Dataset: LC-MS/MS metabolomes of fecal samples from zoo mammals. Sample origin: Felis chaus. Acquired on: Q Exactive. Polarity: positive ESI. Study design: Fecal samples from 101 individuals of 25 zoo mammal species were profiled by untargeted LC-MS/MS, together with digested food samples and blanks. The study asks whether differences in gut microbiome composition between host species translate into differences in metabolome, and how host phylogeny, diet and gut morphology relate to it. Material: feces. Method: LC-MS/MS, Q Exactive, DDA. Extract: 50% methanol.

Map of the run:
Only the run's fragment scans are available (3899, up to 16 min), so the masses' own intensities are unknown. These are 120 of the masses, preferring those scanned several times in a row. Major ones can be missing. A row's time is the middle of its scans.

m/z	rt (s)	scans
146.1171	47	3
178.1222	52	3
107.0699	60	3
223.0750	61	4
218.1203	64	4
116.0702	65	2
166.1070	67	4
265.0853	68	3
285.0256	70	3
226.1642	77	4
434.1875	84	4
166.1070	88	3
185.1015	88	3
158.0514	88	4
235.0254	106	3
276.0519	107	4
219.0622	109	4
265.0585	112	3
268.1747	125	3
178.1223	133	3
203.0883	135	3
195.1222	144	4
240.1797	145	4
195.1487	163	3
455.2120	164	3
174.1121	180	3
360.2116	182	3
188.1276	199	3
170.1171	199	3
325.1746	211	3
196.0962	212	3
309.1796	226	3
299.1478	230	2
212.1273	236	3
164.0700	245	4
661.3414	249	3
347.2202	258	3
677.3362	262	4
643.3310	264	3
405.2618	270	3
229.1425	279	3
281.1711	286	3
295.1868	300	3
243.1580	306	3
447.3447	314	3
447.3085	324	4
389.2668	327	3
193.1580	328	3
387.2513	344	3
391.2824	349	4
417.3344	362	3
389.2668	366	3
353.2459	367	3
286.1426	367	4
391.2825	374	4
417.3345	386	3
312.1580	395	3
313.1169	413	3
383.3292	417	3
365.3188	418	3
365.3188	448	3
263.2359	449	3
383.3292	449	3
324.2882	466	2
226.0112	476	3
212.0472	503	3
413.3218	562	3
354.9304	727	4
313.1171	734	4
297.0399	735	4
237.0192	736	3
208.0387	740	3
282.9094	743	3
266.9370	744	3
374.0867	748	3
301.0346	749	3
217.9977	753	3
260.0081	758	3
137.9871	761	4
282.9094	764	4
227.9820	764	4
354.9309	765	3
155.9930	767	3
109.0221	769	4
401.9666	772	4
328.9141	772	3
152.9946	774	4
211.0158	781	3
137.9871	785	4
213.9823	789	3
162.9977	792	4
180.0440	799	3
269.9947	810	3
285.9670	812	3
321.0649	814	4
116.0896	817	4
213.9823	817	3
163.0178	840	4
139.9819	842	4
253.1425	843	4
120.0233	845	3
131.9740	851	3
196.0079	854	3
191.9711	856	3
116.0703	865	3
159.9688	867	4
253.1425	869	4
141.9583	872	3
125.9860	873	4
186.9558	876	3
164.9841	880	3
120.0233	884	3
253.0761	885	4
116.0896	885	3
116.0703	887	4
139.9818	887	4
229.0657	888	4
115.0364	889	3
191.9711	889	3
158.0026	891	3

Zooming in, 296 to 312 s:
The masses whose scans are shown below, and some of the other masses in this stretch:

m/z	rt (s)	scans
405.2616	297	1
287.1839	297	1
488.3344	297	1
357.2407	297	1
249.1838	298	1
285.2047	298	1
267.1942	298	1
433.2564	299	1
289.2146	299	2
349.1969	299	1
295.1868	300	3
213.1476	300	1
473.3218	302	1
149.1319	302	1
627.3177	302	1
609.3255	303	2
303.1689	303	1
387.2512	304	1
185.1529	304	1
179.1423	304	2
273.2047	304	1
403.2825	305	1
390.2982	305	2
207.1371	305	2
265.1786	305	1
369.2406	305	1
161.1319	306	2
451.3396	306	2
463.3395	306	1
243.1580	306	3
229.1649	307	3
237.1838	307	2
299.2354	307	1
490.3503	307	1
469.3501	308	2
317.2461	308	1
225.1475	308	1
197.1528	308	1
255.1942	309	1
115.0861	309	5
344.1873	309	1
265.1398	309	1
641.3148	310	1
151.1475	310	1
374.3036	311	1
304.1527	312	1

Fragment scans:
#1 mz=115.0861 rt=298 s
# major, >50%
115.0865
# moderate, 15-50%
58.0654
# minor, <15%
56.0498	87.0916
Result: Tentatively 1,3-Dimethyl-2-imidazolidinone, CN1CCN(C)C1=O (C5H10N2O, [M+H]+). Confidence 0.68.
Annotated peaks:
115.0865 C5H11N2O+ precursor
87.0916 C4H11N2+ (CO lost)
58.0654 C3H8N+ (C2H3NO lost)
56.0498 C3H6N+ (C2H5NO lost)
Ranked candidates for C5H10N2O [M+H]+:
1,3-Dimethyl-2-imidazolidinone, CN1CCN(C)C1=O (68%)
1-methylpiperazin-2-one, CN1CCNCC1=O (7%)
none of these (25%)

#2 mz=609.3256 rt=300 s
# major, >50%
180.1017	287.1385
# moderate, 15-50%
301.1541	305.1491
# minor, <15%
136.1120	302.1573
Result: Best ion formula, uncertain: C33H45N4O7+. Confidence 0.79. Class: Tetrapyrroles and derivatives.
Annotated peaks:
305.1491 C16H21N2O4+
301.1541 C17H21N2O3+
287.1385 C16H19N2O3+
180.1017 C10H14NO2+
136.1120 C9H14N+

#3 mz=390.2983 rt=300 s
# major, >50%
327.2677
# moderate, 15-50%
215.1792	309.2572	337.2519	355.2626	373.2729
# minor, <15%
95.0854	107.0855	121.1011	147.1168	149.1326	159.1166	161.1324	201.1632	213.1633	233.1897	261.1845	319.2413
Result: Ion formula C24H40NO3+; adduct and structure open. Confidence 0.99. Class: Steroids and steroid derivatives.
Annotated peaks:
373.2729 C24H37O3+ (NH3 lost)
355.2626 C24H35O2+ (H2O + NH3 lost)
337.2519 C24H33O+ (2 H2O + NH3 lost)
327.2677 C23H35O+ (CH5NO2 lost)
319.2413 C24H31+
309.2572 C23H33+
261.1845 C17H25O2+
233.1897 C16H25O+
215.1792 C16H23+
213.1633 C16H21+
201.1632 C15H21+
161.1324 C12H17+
159.1166 C12H15+
149.1326 C11H17+
147.1168 C11H15+
121.1011 C9H13+
107.0855 C8H11+
95.0854 C7H11+

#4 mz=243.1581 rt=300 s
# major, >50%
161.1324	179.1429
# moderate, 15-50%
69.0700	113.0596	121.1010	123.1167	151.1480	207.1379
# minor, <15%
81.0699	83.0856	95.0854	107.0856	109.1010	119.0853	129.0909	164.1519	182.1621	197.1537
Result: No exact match. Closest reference: FA 12:2;O2 ([M+H]+ 229.1434), shifted by +14.0157 (+CH2). So [M+H]+ of C13H22O4. The scaffold is a hypothesis.
Annotated peaks:
207.1379 C13H19O2+ (2 H2O lost)
197.1537 C12H21O2+ (CH2O2 lost)
179.1429 C12H19O+ (CH2O2 + H2O lost)
161.1324 C12H17+
151.1480 C11H19+ (C2H4O4 lost)
123.1167 C9H15+
121.1010 C9H13+
119.0853 C9H11+
113.0596 C6H9O2+
109.1010 C8H13+
107.0856 C8H11+
95.0854 C7H11+
83.0856 C6H11+
81.0699 C6H9+
69.0700 C5H9+

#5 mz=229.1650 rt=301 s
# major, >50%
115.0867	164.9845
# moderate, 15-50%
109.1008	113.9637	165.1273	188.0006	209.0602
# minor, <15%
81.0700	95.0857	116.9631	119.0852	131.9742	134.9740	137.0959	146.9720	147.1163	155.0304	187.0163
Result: Ion formula C10H21N4O2+; adduct and structure open. This scan alone may not settle the call.

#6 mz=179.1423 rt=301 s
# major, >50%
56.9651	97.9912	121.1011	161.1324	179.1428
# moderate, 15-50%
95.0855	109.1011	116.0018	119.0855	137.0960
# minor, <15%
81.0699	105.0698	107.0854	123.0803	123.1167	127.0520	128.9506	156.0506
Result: Ion formula C12H19O+; adduct and structure open. Confidence 1.00.
Annotated peaks:
179.1428 C12H19O+ precursor
161.1324 C12H17+ (H2O lost)
137.0960 C9H13O+ (C3H6 lost)
123.1167 C9H15+ (C3H4O lost)
123.0803 C8H11O+ (C4H8 lost)
121.1011 C9H13+ (C3H6O lost)
119.0855 C9H11+ (C3H8O lost)
109.1011 C8H13+ (C4H6O lost)
107.0854 C8H11+ (C4H8O lost)
105.0698 C8H9+ (C4H10O lost)
95.0855 C7H11+ (C5H8O lost)
81.0699 C6H9+ (C6H10O lost)

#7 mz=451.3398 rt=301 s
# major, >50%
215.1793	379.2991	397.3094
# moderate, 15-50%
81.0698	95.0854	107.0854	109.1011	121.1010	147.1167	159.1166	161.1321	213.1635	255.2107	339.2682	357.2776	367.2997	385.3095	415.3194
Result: Ion formula C27H47O5+; adduct and structure open. Confidence 1.00. Class: Steroids and steroid derivatives.
Annotated peaks:
415.3194 C27H43O3+ (2 H2O lost)
397.3094 C27H41O2+ (3 H2O lost)
385.3095 C26H41O2+
379.2991 C27H39O+
367.2997 C26H39O+
357.2776 C24H37O2+
339.2682 C24H35O+
215.1793 C16H23+
213.1635 C16H21+
161.1321 C12H17+
159.1166 C12H15+
147.1167 C11H15+
121.1010 C9H13+
109.1011 C8H13+
107.0854 C8H11+
95.0854 C7H11+
81.0698 C6H9+

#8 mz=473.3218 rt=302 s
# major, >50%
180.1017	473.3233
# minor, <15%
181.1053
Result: Ion formula C27H46NaO5+; adduct and structure open. This ion alone may not settle the call.

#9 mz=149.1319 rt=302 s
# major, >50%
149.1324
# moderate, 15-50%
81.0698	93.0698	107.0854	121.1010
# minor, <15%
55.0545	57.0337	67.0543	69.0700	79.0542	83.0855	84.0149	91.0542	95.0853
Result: Ion formula C11H17+; adduct and structure open. May be an in-source fragment. Confidence 1.00.
Annotated peaks:
149.1324 C11H17+ precursor
121.1010 C9H13+ (C2H4 lost)
107.0854 C8H11+ (C3H6 lost)
95.0853 C7H11+ (C4H6 lost)
93.0698 C7H9+ (C4H8 lost)
91.0542 C7H7+ (C4H10 lost)
83.0855 C6H11+ (C5H6 lost)
81.0698 C6H9+ (C5H8 lost)
79.0542 C6H7+ (C5H10 lost)
69.0700 C5H9+ (C6H8 lost)
67.0543 C5H7+ (C6H10 lost)
55.0545 C4H7+ (C7H10 lost)

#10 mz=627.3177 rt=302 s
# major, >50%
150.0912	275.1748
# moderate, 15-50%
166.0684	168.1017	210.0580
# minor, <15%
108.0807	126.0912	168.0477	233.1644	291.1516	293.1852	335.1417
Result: Best ion formula, uncertain: C33H47N4O6S+. Confidence 0.81.
Annotated peaks:
293.1852 C16H25N2O3+
291.1516 C16H23N2OS+
275.1748 C16H23N2O2+
233.1644 C14H21N2O+
210.0580 C10H12NO2S+
168.1017 C9H14NO2+
168.0477 C8H10NOS+
166.0684 C9H12NS+
150.0912 C9H12NO+
126.0912 C7H12NO+
108.0807 C7H10N+

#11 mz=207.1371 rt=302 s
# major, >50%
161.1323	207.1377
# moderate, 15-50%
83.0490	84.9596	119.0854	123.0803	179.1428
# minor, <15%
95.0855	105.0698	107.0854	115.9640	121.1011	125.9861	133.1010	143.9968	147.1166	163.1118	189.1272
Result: Elutes with scan 4, and together they fit one molecule, C13H22O4, as [M+H]+ there and [M+H-2H2O]+ here. That would make the ion C13H19O2+.
Annotated peaks:
207.1377 C13H19O2+ precursor
189.1272 C13H17O+ (H2O lost)
179.1428 C12H19O+ (CO lost)
163.1118 C11H15O+ (C2H4O lost)
161.1323 C12H17+ (CH2O2 lost)
147.1166 C11H15+ (C2H4O2 lost)
133.1010 C10H13+ (C3H6O2 lost)
123.0803 C8H11O+ (C5H8O lost)
121.1011 C9H13+ (C4H6O2 lost)
119.0854 C9H11+ (C4H8O2 lost)
107.0854 C8H11+
105.0698 C8H9+
95.0855 C7H11+
83.0490 C5H7O+

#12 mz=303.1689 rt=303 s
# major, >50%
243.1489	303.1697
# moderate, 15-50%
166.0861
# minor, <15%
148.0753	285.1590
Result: Tentatively CCC1=C(C)C(=O)NC1=Cc1[nH]c(C)c(CCC(=O)O)c1C or a related isomer (C17H22N2O3, [M+H]+). Confidence 0.52. Class: Tetrapyrroles and derivatives.
Annotated peaks:
303.1697 C17H23N2O3+ precursor
285.1590 C17H21N2O2+ (H2O lost)
243.1489 C15H19N2O+ (C2H4O2 lost)
166.0861 C9H12NO2+
148.0753 C9H10NO+
Ranked candidates for C17H22N2O3 [M+H]+:
CCC1=C(C)C(=O)NC1=Cc1[nH]c(C)c(CCC(=O)O)c1C (29%)
CCC1=C(CC)C(=Cc2[nH]cc(CCC(=O)O)c2C)NC1=O (5%)
CCC1=C(C)C(=O)NC1=Cc1cc(C)c(CCCC(=O)O)[nH]1 (4%)
none of these (62%)

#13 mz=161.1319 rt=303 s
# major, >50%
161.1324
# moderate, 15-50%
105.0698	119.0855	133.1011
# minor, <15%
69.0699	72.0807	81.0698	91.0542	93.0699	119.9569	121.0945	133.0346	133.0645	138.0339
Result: Ion formula C12H17+; adduct and structure open. Confidence 1.00.
Annotated peaks:
161.1324 C12H17+ precursor
133.1011 C10H13+ (C2H4 lost)
119.0855 C9H11+ (C3H6 lost)
105.0698 C8H9+ (C4H8 lost)
93.0699 C7H9+ (C5H8 lost)
91.0542 C7H7+ (C5H10 lost)
81.0698 C6H9+ (C6H8 lost)
69.0699 C5H9+ (C7H8 lost)

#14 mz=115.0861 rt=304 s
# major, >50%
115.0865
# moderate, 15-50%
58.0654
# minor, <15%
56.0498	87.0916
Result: Tentatively 1,3-Dimethyl-2-imidazolidinone, CN1CCN(C)C1=O (C5H10N2O, [M+H]+). Confidence 0.68.
Annotated peaks:
115.0865 C5H11N2O+ precursor
87.0916 C4H11N2+ (CO lost)
58.0654 C3H8N+ (C2H3NO lost)
56.0498 C3H6N+ (C2H5NO lost)
Ranked candidates for C5H10N2O [M+H]+:
1,3-Dimethyl-2-imidazolidinone, CN1CCN(C)C1=O (68%)
1-methylpiperazin-2-one, CN1CCNCC1=O (7%)
none of these (25%)

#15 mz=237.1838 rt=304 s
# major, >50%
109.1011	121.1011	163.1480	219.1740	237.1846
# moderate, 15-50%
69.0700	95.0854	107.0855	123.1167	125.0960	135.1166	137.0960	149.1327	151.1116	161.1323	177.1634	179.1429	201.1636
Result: Ion formula C15H25O2+; adduct and structure open. Confidence 1.00.
Annotated peaks:
237.1846 C15H25O2+ precursor
219.1740 C15H23O+ (H2O lost)
201.1636 C15H21+ (2 H2O lost)
179.1429 C12H19O+ (C3H6O lost)
177.1634 C13H21+ (C2H4O2 lost)
163.1480 C12H19+ (C3H6O2 lost)
161.1323 C12H17+ (C3H8O2 lost)
151.1116 C10H15O+ (C5H10O lost)
149.1327 C11H17+ (C4H8O2 lost)
137.0960 C9H13O+
135.1166 C10H15+
125.0960 C8H13O+
123.1167 C9H15+
121.1011 C9H13+
109.1011 C8H13+
107.0855 C8H11+
95.0854 C7H11+
69.0700 C5H9+

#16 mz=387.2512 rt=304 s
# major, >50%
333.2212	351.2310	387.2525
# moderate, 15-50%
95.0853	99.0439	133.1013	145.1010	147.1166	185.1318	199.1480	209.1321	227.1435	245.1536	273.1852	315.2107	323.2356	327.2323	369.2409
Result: Ion formula C24H35O4+; adduct and structure open. Confidence 0.99. Class: Steroids and steroid derivatives.
Annotated peaks:
387.2525 C24H35O4+ precursor
369.2409 C24H33O3+ (H2O lost)
351.2310 C24H31O2+ (2 H2O lost)
333.2212 C24H29O+ (3 H2O lost)
327.2323 C22H31O2+ (C2H4O2 lost)
323.2356 C23H31O+ (CH2O2 + H2O lost)
315.2107 C24H27+
273.1852 C18H25O2+
245.1536 C16H21O2+
227.1435 C16H19O+
209.1321 C16H17+
199.1480 C15H19+
185.1318 C14H17+
147.1166 C11H15+
145.1010 C11H13+
133.1013 C10H13+
99.0439 C5H7O2+
95.0853 C7H11+

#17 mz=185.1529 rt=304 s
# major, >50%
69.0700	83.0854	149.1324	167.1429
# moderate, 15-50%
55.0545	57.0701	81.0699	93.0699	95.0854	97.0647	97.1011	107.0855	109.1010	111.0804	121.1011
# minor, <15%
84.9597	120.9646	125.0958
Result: [M+H]+ of C11H20O2; probably delta-Undecalactone, CCCCCCC1CCCC(=O)O1 or a near isomer. Confidence 0.79.
Annotated peaks:
167.1429 C11H19O+ (H2O lost)
149.1324 C11H17+ (2 H2O lost)
125.0958 C8H13O+ (C3H8O lost)
121.1011 C9H13+
111.0804 C7H11O+ (C4H10O lost)
109.1010 C8H13+ (C3H8O2 lost)
107.0855 C8H11+
97.1011 C7H13+ (C4H8O2 lost)
97.0647 C6H9O+ (C5H12O lost)
95.0854 C7H11+ (C4H10O2 lost)
93.0699 C7H9+
83.0854 C6H11+
81.0699 C6H9+
69.0700 C5H9+
57.0701 C4H9+
55.0545 C4H7+
Ranked candidates:
delta-Undecalactone, CCCCCCC1CCCC(=O)O1 as [M+H]+ (31%)
11-hydroxyundecanoic acid, O=C(O)CCCCCCCCCCO as [M+H-H2O]+ (6%)
CCCCCCC1(C)CCC(=O)O1 as [M+H]+ (4%)
none of these (59%)

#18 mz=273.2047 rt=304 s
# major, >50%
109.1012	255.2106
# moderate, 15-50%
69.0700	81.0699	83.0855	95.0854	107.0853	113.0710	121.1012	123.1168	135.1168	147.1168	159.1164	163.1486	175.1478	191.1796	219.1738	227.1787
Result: Best ion formula, uncertain: C15H29O4+. Confidence 0.70.
Annotated peaks:
219.1738 C15H23O+ (3 H2O lost)
191.1796 C14H23+
175.1478 C13H19+
163.1486 C12H19+
159.1164 C12H15+
147.1168 C11H15+
135.1168 C10H15+
123.1168 C9H15+
121.1012 C9H13+
109.1012 C8H13+
107.0853 C8H11+
95.0854 C7H11+
83.0855 C6H11+
81.0699 C6H9+
69.0700 C5H9+

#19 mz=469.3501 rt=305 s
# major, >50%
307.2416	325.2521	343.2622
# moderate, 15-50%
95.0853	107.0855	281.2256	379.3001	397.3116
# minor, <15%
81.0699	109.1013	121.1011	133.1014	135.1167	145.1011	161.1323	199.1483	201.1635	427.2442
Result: Ion formula C27H49O6+; adduct and structure open. Much of the strong signal is not assigned to this ion.

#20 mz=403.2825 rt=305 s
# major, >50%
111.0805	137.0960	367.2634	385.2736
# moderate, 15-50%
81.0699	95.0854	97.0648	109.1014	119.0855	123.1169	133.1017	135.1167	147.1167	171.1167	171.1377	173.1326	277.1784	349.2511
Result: Ion formula C25H39O4+; adduct and structure open. Confidence 1.00. Class: Steroids and steroid derivatives.
Annotated peaks:
385.2736 C25H37O3+ (H2O lost)
367.2634 C25H35O2+ (2 H2O lost)
349.2511 C25H33O+ (3 H2O lost)
173.1326 C13H17+
171.1377 C10H19O2+
171.1167 C13H15+
147.1167 C11H15+
137.0960 C9H13O+
135.1167 C10H15+
133.1017 C10H13+
123.1169 C9H15+
119.0855 C9H11+
111.0805 C7H11O+
109.1014 C8H13+
97.0648 C6H9O+
95.0854 C7H11+
81.0699 C6H9+

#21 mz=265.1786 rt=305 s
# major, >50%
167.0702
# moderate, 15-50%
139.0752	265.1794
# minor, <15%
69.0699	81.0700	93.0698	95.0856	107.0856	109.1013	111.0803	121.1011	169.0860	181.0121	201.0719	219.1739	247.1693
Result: Ion formula C16H25O3+; adduct and structure open. Confidence 0.99.
Annotated peaks:
265.1794 C16H25O3+ precursor
247.1693 C16H23O2+ (H2O lost)
219.1739 C15H23O+ (CH2O2 lost)
169.0860 C9H13O3+ (C7H12 lost)
167.0702 C9H11O3+ (C7H14 lost)
139.0752 C8H11O2+
121.1011 C9H13+
111.0803 C7H11O+
109.1013 C8H13+
107.0856 C8H11+
95.0856 C7H11+
93.0698 C7H9+
81.0700 C6H9+
69.0699 C5H9+

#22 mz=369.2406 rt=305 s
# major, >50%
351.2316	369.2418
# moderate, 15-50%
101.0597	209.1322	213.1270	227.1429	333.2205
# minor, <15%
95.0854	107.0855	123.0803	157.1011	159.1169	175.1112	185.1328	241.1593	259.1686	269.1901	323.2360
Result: Ion formula C24H33O3+; adduct and structure open. Confidence 1.00.
Annotated peaks:
369.2418 C24H33O3+ precursor
351.2316 C24H31O2+ (H2O lost)
333.2205 C24H29O+ (2 H2O lost)
323.2360 C23H31O+ (CH2O2 lost)
269.1901 C19H25O+
259.1686 C17H23O2+
241.1593 C17H21O+
227.1429 C16H19O+
213.1270 C15H17O+
209.1322 C16H17+
185.1328 C14H17+
175.1112 C12H15O+
159.1169 C12H15+
157.1011 C12H13+
123.0803 C8H11O+
107.0855 C8H11+
101.0597 C5H9O2+
95.0854 C7H11+

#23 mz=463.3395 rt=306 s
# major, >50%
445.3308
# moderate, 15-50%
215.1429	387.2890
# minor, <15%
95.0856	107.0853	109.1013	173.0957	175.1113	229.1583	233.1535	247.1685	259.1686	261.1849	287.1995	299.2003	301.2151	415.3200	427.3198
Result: Ion formula C28H47O5+; adduct and structure open. Confidence 0.98.
Annotated peaks:
445.3308 C28H45O4+ (H2O lost)
427.3198 C28H43O3+ (2 H2O lost)
415.3200 C27H43O3+ (CH4O2 lost)
387.2890 C25H39O3+ (C3H8O2 lost)
301.2151 C20H29O2+
287.1995 C19H27O2+
261.1849 C17H25O2+
259.1686 C17H23O2+
247.1685 C16H23O2+
233.1535 C15H21O2+
229.1583 C16H21O+
215.1429 C15H19O+
175.1113 C12H15O+
173.0957 C12H13O+
109.1013 C8H13+
107.0853 C8H11+
95.0856 C7H11+

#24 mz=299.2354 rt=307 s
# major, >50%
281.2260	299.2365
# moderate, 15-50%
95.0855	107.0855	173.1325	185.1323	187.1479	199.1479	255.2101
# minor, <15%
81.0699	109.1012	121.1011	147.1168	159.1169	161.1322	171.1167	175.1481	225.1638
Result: Ion formula C21H31O+; adduct and structure open. Confidence 1.00. Class: Steroids and steroid derivatives.
Annotated peaks:
299.2365 C21H31O+ precursor
281.2260 C21H29+ (H2O lost)
255.2101 C19H27+ (C2H4O lost)
225.1638 C17H21+ (C4H10O lost)
199.1479 C15H19+
187.1479 C14H19+
185.1323 C14H17+
175.1481 C13H19+
173.1325 C13H17+
171.1167 C13H15+
161.1322 C12H17+
159.1169 C12H15+
147.1168 C11H15+
121.1011 C9H13+
109.1012 C8H13+
107.0855 C8H11+
95.0855 C7H11+
81.0699 C6H9+

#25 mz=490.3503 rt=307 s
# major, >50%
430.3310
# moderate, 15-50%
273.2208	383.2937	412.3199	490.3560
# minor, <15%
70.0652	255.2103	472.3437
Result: Likely formula C29H47NO5 ([M+H]+, ion C29H48NO5+). Confidence 0.94. Class: Steroids and steroid derivatives.
Annotated peaks:
490.3560 C29H48NO5+ precursor
430.3310 C27H44NO3+ (C2H4O2 lost)
412.3199 C27H42NO2+ (C2H6O3 lost)
383.2937 C26H39O2+
273.2208 C19H29O+
255.2103 C19H27+
70.0652 C4H8N+
Ranked candidates for C29H47NO5 [M+H]+:
CC(=O)OC1CC(CO)CNC12OC1CC3C4CCC5CC(O)CCC5(C)C4CCC3(C)C1C2C (in silico) (17%)
none of these (83%)

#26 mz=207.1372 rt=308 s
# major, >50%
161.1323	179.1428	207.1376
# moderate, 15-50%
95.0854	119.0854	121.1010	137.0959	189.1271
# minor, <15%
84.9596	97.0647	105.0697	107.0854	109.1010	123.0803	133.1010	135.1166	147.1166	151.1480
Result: Comes out with scan 4, and together they fit one molecule, C13H22O4, as [M+H]+ there and [M+H-2H2O]+ here. The ion is then C13H19O2+.
Annotated peaks:
207.1376 C13H19O2+ precursor
189.1271 C13H17O+ (H2O lost)
179.1428 C12H19O+ (CO lost)
161.1323 C12H17+ (CH2O2 lost)
151.1480 C11H19+ (C2O2 lost)
147.1166 C11H15+ (C2H4O2 lost)
137.0959 C9H13O+ (C4H6O lost)
135.1166 C10H15+ (C3H4O2 lost)
133.1010 C10H13+ (C3H6O2 lost)
123.0803 C8H11O+ (C5H8O lost)
121.1010 C9H13+ (C4H6O2 lost)
119.0854 C9H11+ (C4H8O2 lost)
109.1010 C8H13+ (C5H6O2 lost)
107.0854 C8H11+
105.0697 C8H9+
97.0647 C6H9O+
95.0854 C7H11+

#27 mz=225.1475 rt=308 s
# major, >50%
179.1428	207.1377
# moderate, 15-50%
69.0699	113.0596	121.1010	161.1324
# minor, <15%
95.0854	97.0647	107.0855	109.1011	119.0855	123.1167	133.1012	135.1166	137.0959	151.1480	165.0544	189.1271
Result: Elutes with scan 4, and together they fit one molecule, C13H22O4, as [M+H]+ there and [M+H-H2O]+ here. So this ion is probably C13H21O3+.
Annotated peaks:
207.1377 C13H19O2+ (H2O lost)
189.1271 C13H17O+ (2 H2O lost)
179.1428 C12H19O+ (CH2O2 lost)
161.1324 C12H17+ (CH2O2 + H2O lost)
151.1480 C11H19+ (C2H2O3 lost)
137.0959 C9H13O+ (C4H8O2 lost)
135.1166 C10H15+ (C3H6O3 lost)
133.1012 C10H13+ (C3H8O3 lost)
123.1167 C9H15+
121.1010 C9H13+
119.0855 C9H11+
113.0596 C6H9O2+
109.1011 C8H13+
107.0855 C8H11+
97.0647 C6H9O+
95.0854 C7H11+
69.0699 C5H9+

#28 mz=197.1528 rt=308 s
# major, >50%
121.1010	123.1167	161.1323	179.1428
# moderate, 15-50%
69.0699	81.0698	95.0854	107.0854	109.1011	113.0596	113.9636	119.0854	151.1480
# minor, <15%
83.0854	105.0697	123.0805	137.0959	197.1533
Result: Ion formula C12H21O2+; adduct and structure open. Confidence 1.00.
Annotated peaks:
197.1533 C12H21O2+ precursor
179.1428 C12H19O+ (H2O lost)
161.1323 C12H17+ (2 H2O lost)
151.1480 C11H19+ (CH2O2 lost)
137.0959 C9H13O+ (C3H8O lost)
123.1167 C9H15+ (C3H6O2 lost)
123.0805 C8H11O+ (C4H10O lost)
121.1010 C9H13+ (C3H8O2 lost)
119.0854 C9H11+
113.0596 C6H9O2+ (C6H12 lost)
109.1011 C8H13+ (C4H8O2 lost)
107.0854 C8H11+ (C4H10O2 lost)
105.0697 C8H9+
95.0854 C7H11+
83.0854 C6H11+
81.0698 C6H9+
69.0699 C5H9+

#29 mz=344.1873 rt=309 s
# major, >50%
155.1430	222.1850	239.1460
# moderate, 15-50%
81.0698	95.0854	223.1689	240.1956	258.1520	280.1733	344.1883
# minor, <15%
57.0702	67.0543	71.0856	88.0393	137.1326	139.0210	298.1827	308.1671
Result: Likely formula C17H29NO4S ([M+H]+, ion C17H30NO4S+). Confidence 0.78. Class: Carboxylic acids and derivatives.
Annotated peaks:
344.1883 C17H30NO4S+ precursor
308.1671 C17H26NO2S+ (2 H2O lost)
298.1827 C16H28NO2S+ (CH2O2 lost)
280.1733 C16H26NOS+ (CH2O2 + H2O lost)
258.1520 C13H24NO2S+ (C4H6O2 lost)
240.1956 C14H26NO2+
239.1460 C14H23OS+
223.1689 C14H23O2+
222.1850 C14H24NO+
155.1430 C10H19O+
139.0210 C7H7OS+
137.1326 C10H17+
95.0854 C7H11+
88.0393 C3H6NO2+
81.0698 C6H9+
71.0856 C5H11+
67.0543 C5H7+
57.0702 C4H9+

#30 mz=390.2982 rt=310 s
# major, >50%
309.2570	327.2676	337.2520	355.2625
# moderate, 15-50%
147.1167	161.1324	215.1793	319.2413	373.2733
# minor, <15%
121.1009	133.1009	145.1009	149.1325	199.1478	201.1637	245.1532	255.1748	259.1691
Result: Ion formula C24H40NO3+; adduct and structure open. Confidence 0.99. Class: Steroids and steroid derivatives.
Annotated peaks:
373.2733 C24H37O3+ (NH3 lost)
355.2625 C24H35O2+ (H2O + NH3 lost)
337.2520 C24H33O+ (2 H2O + NH3 lost)
327.2676 C23H35O+ (CH5NO2 lost)
319.2413 C24H31+
309.2570 C23H33+
259.1691 C17H23O2+
245.1532 C16H21O2+
215.1793 C16H23+
201.1637 C15H21+
199.1478 C15H19+
161.1324 C12H17+
149.1325 C11H17+
147.1167 C11H15+
145.1009 C11H13+
133.1009 C10H13+
121.1009 C9H13+

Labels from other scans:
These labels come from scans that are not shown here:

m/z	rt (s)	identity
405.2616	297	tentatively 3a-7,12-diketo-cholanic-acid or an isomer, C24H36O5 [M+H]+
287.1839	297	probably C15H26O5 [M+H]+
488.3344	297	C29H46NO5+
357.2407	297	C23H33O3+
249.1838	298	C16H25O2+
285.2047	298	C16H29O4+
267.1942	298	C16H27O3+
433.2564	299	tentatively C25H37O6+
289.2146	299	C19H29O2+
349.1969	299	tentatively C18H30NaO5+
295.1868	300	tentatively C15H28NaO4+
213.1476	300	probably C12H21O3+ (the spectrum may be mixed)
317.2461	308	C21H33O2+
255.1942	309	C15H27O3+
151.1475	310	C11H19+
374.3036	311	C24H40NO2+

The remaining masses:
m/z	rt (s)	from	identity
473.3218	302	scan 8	probably C27H46NaO5+
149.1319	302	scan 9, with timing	probably [M+H-2H2O]+ of the molecule that gives 185.1529 (likely delta-Undecalactone or an isomer)
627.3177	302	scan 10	tentatively C33H47N4O6S+
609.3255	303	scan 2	tentatively C33H45N4O7+
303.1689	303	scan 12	tentatively CCC1=C(C)C(=O)NC1=Cc1[nH]c(C)c(CCC(=O)O)c1C or an isomer, C17H22N2O3 [M+H]+
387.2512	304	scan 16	C24H35O4+
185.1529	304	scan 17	likely delta-Undecalactone or an isomer, C11H20O2 [M+H]+
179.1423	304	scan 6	C12H19O+
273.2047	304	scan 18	tentatively C15H29O4+
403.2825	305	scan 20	C25H39O4+
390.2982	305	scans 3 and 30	C24H40NO3+
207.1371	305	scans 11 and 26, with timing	probably [M+H-2H2O]+ of the molecule that gives 243.1580 (C13H22O4)
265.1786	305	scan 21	C16H25O3+
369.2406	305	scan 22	C24H33O3+
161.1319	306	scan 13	C12H17+
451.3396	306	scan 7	C27H47O5+
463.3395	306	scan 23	C28H47O5+
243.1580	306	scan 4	probably C13H22O4 [M+H]+
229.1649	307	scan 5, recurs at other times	probably C10H21N4O2+ (perhaps background, or a peak's tail)
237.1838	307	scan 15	C15H25O2+
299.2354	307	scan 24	C21H31O+
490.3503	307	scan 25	probably C29H47NO5 [M+H]+
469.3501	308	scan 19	probably C27H49O6+ (the spectrum may be mixed)
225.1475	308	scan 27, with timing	probably [M+H-H2O]+ of the molecule that gives 243.1580 (C13H22O4)
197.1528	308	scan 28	C12H21O2+
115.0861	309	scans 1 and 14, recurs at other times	tentatively 1,3-Dimethyl-2-imidazolidinone, C5H10N2O [M+H]+ (perhaps background, or a peak's tail)
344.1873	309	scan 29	probably C17H29NO4S [M+H]+
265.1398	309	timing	probably [M+Na]+ of the molecule that gives 243.1580 (C13H22O4)
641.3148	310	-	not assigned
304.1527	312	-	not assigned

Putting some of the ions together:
- At 304 s, 2 masses probably come from one molecule, likely delta-Undecalactone or an isomer (C11H20O2): 185.1529 [M+H]+ and 149.1319 [M+H-2H2O]+.
- At 306 s, 4 masses probably come from one molecule, C13H22O4: 243.1580 [M+H]+, 265.1398 [M+Na]+, 225.1475 [M+H-H2O]+ and 207.1371 [M+H-2H2O]+.